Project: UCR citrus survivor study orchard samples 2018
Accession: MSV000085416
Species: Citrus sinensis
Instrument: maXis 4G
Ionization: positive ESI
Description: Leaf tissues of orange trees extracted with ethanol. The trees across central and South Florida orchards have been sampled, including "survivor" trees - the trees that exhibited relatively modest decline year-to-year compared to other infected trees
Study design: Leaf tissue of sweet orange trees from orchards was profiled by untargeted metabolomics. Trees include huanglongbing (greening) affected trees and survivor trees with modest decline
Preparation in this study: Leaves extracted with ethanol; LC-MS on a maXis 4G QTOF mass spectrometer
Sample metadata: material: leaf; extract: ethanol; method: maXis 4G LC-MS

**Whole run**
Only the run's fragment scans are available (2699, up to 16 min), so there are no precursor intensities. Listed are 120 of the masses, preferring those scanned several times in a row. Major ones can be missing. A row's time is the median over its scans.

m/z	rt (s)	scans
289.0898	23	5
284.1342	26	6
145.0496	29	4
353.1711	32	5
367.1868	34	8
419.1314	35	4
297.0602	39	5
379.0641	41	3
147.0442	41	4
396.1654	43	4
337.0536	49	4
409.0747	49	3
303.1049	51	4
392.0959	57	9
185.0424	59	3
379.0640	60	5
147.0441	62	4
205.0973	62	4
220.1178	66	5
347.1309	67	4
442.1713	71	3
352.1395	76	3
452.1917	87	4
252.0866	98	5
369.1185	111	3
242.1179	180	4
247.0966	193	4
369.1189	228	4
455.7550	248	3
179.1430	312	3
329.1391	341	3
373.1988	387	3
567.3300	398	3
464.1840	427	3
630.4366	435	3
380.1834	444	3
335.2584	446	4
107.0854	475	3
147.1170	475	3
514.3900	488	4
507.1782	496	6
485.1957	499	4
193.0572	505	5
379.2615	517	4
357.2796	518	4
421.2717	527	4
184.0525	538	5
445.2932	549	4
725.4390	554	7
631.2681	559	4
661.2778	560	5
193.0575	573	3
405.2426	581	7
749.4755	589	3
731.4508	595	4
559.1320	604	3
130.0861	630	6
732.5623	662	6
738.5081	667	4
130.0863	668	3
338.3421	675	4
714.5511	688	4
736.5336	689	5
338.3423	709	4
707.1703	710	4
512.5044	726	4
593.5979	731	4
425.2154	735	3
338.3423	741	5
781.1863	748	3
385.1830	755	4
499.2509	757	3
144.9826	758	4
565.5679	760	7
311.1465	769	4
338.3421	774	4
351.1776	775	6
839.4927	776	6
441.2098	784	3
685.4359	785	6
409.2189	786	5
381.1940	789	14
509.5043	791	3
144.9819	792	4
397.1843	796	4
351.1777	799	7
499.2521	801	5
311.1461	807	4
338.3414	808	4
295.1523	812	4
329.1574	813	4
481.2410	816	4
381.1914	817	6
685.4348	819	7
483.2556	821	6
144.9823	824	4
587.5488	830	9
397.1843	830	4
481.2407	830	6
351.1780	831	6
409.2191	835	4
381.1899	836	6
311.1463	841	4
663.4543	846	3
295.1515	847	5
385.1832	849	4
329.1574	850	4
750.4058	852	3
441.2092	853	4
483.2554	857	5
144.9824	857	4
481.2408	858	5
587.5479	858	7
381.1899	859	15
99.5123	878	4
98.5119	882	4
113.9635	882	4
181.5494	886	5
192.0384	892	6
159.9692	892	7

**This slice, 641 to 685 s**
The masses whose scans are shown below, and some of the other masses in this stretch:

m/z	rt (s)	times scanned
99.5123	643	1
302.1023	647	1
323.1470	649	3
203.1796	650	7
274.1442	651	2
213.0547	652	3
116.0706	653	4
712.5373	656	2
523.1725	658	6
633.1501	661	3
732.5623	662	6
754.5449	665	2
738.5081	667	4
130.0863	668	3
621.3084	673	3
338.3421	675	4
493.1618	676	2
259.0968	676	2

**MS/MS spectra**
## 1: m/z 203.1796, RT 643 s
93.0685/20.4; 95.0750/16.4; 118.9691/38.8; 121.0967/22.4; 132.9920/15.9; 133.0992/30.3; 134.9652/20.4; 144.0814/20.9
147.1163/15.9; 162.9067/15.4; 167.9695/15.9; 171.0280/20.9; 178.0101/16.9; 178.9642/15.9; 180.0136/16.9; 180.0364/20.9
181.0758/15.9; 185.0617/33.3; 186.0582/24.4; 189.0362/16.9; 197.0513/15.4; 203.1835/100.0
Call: Precursor loses C4H8 to 147.1163. Fragments with one fitting formula: 147.1163 C11H15+.

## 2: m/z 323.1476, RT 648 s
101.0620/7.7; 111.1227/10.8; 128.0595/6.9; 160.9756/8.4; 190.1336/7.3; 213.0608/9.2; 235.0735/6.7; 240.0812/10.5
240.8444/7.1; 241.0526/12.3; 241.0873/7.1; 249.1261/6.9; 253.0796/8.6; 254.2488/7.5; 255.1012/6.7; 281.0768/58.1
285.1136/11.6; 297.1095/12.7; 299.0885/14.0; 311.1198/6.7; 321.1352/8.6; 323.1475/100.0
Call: Best ion formula, uncertain: C15H24NaO6+. This spectrum alone may not be enough to confirm it. Some main peaks are unassigned, so the spectrum may be mixed.

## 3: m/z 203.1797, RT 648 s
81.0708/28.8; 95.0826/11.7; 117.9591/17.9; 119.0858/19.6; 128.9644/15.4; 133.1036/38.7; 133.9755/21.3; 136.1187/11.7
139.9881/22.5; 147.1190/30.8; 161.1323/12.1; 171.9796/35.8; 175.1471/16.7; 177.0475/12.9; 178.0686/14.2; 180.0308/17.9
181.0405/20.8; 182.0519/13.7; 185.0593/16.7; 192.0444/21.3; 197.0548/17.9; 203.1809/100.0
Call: Best ion formula, uncertain: C15H23+. Some main peaks are unassigned, so the spectrum may be mixed.

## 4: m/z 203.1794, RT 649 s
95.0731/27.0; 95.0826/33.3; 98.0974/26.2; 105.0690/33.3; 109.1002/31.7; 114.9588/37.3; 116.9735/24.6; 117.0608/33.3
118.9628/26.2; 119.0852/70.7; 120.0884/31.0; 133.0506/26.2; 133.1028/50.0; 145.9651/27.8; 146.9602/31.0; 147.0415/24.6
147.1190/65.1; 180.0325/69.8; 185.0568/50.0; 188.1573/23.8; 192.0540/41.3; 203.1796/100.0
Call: Best ion formula, uncertain: C15H23+. Some main peaks are unassigned, so the spectrum may be mixed.

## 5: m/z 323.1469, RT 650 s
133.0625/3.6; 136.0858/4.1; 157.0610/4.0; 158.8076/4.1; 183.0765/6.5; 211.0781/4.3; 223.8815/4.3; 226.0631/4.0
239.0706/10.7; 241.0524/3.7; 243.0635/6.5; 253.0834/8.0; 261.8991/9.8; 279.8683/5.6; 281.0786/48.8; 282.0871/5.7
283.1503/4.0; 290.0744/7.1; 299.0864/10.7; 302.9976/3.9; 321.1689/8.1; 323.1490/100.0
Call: Fragments with one fitting formula: 157.0610 C6H9N2O3+.

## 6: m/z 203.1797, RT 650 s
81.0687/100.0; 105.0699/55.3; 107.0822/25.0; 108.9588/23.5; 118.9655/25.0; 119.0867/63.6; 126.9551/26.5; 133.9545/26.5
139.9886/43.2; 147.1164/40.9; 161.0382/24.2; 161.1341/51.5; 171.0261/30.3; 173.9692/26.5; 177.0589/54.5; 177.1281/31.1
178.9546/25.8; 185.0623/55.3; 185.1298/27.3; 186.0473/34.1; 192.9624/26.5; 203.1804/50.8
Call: Best ion formula, uncertain: C15H23+. Some main peaks are unassigned, so the spectrum may be mixed.

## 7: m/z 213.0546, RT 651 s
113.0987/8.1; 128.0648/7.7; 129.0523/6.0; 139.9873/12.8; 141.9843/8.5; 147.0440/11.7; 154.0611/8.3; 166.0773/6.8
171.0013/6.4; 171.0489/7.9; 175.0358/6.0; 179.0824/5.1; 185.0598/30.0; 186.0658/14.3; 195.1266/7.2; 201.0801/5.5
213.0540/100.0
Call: Best ion formula, uncertain: C13H9O3+.

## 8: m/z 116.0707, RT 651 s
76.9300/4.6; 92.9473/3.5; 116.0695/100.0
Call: Best ion formula, uncertain: C5H10NO2+.

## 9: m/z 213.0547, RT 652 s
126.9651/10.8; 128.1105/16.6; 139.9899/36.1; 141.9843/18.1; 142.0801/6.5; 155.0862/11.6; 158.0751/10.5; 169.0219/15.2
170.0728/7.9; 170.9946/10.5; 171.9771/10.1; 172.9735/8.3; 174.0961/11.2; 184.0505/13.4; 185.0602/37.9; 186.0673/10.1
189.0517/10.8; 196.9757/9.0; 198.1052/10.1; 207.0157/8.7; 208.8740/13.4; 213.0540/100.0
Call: Best ion formula, uncertain: C13H9O3+.

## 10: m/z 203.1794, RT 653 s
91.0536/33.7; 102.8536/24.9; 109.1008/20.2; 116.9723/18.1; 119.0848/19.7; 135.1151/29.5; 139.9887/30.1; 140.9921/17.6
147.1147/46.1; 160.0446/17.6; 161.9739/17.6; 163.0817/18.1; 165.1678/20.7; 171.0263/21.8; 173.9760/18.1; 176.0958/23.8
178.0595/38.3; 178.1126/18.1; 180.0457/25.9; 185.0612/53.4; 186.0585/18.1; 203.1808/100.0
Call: Best ion formula, uncertain: C15H23+. Some main peaks are unassigned, so the spectrum may be mixed.

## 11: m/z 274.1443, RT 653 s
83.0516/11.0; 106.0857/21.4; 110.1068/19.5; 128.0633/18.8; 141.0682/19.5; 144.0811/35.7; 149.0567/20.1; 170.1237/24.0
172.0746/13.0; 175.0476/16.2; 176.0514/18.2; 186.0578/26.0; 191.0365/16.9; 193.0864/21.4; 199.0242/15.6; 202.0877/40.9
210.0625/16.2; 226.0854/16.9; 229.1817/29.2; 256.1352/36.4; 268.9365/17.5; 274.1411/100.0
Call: Best ion formula, uncertain: C16H20NO3+.

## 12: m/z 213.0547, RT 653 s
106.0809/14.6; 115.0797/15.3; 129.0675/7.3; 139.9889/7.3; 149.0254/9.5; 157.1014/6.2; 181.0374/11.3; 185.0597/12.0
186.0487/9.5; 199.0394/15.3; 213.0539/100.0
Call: Best ion formula, uncertain: C13H9O3+. A better scan would help confirm this.

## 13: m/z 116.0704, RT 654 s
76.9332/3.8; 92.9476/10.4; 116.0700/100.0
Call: Best ion formula, uncertain: C5H10NO2+.

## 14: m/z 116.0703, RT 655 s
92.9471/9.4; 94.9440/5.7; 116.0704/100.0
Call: Best ion formula, uncertain: C5H10NO2+. A better scan would help confirm this.

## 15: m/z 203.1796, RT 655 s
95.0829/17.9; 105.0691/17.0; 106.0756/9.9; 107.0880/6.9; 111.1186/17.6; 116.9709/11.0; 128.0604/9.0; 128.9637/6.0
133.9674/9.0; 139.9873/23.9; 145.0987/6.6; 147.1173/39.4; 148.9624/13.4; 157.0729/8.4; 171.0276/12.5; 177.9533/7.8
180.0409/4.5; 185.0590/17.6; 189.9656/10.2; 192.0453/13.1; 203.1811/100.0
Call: Precursor loses C4H8 to 147.1173. Fragments with one fitting formula: 147.1173 C11H15+.

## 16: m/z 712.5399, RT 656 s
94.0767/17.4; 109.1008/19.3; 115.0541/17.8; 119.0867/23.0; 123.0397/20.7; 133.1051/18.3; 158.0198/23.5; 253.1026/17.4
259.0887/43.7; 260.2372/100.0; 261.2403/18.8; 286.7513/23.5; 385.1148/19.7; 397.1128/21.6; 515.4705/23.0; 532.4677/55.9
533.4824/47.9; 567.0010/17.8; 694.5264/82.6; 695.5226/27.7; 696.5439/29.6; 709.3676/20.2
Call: Ion formula C40H74NO9+; adduct and structure open. A better scan would help confirm this.

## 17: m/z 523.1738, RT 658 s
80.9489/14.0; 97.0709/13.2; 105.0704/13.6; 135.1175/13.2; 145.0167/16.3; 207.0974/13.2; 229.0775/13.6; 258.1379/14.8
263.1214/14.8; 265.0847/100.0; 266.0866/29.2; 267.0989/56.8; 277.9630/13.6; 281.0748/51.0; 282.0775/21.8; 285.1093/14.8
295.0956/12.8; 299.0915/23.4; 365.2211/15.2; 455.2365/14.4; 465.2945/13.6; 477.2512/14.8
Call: Fragments with one fitting formula: 135.1175 C10H15+, 105.0704 C8H9+.

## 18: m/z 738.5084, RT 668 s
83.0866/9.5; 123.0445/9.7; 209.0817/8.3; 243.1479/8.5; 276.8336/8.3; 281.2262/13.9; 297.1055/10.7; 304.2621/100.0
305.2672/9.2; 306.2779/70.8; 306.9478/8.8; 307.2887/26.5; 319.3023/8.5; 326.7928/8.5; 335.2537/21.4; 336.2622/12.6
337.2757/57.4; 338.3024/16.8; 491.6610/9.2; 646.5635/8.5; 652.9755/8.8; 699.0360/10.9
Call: Ion formula C41H73NO8P+; adduct and structure open. Likely class: Glycerophospholipids.
Assigned peaks:
123.0445 C7H7O2+
209.0817 C11H13O4+
281.2262 C21H29+
304.2621 C20H34NO+
306.2779 C20H36NO+

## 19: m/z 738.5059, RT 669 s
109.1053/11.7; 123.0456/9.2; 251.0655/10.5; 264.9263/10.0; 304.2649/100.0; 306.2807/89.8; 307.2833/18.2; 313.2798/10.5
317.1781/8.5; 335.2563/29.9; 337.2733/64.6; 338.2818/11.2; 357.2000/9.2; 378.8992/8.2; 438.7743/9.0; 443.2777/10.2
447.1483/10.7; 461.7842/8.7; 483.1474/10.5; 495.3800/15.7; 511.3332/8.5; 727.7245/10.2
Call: Best ion formula, uncertain: C41H73NO8P+.
Assigned peaks:
304.2649 C20H34NO+
306.2807 C20H36NO+
337.2733 C21H37O3+
338.2818 C17H41NO3P+
495.3800 C26H56O6P+

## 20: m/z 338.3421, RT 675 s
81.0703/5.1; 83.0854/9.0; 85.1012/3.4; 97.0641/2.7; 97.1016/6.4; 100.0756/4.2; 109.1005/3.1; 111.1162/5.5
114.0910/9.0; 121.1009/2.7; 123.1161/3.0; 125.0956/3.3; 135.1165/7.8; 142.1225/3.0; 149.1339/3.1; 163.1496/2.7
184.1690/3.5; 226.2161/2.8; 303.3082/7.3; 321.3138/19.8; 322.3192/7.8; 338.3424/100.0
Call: Likely formula C22H43NO ([M+H]+, ion C22H44NO+).
Assigned peaks:
81.0703 C6H9+
83.0854 C6H11+
85.1012 C6H13+
97.0641 C6H9O+
97.1016 C7H13+
100.0756 C5H10NO+
109.1005 C8H13+
111.1162 C8H15+
114.0910 C6H12NO+
121.1009 C9H13+
123.1161 C9H15+
125.0956 C8H13O+
135.1165 C10H15+
142.1225 C8H16NO+
184.1690 C11H22NO+
226.2161 C14H28NO+
321.3138 C22H41O+
338.3424 C22H44NO+ precursor

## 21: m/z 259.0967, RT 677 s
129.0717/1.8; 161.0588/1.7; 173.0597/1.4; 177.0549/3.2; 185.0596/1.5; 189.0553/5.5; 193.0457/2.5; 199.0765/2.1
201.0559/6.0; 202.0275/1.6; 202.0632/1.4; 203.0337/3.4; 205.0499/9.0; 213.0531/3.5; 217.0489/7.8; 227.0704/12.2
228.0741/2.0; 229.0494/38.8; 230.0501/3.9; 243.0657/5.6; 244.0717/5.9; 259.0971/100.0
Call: Ion formula C15H15O4+; adduct and structure open. Likely class: Coumarins and derivatives.
Assigned peaks:
177.0549 C10H9O3+
189.0553 C11H9O3+
203.0337 C11H7O4+
205.0499 C11H9O4+
217.0489 C12H9O4+
227.0704 C14H11O3+
229.0494 C13H9O4+
243.0657 C14H11O4+
259.0971 C15H15O4+ precursor

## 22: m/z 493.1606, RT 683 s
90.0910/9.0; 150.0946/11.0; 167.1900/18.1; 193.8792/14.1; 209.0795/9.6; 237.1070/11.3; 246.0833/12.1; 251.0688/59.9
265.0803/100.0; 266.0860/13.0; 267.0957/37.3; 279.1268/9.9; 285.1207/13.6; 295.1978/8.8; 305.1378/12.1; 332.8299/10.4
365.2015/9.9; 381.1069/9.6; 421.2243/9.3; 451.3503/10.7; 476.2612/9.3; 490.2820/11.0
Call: Fragments with one fitting formula: 90.0910 C4H12NO+.

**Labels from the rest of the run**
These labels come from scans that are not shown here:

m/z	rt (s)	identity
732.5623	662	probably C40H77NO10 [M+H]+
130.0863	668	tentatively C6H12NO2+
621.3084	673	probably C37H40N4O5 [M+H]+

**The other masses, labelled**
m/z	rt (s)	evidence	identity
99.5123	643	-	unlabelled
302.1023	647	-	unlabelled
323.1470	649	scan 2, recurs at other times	tentatively C15H24NaO6+ (the spectrum may be mixed) (perhaps background, or a peak's tail)
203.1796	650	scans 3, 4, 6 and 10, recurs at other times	tentatively C15H23+ (the spectrum may be mixed) (perhaps background, or a peak's tail)
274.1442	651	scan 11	tentatively C16H20NO3+
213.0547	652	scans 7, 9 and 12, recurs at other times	tentatively C13H9O3+ (perhaps background, or a peak's tail)
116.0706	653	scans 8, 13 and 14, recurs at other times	tentatively C5H10NO2+ (perhaps background, or a peak's tail)
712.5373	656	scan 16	probably C40H74NO9+
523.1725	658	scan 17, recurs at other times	unlabelled (perhaps background, or a peak's tail)
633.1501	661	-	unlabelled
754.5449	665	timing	probably [M+Na]+ of the molecule that gives 732.5623 (C40H77NO10)
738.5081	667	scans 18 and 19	C41H73NO8P+
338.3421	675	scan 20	probably C22H43NO [M+H]+
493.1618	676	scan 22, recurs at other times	unlabelled (perhaps background, or a peak's tail)
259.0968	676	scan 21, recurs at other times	C15H15O4+ (perhaps background, or a peak's tail)

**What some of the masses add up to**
- At 662 s, 2 masses probably come from one molecule, C40H77NO10: 732.5623 [M+H]+ and 754.5449 [M+Na]+.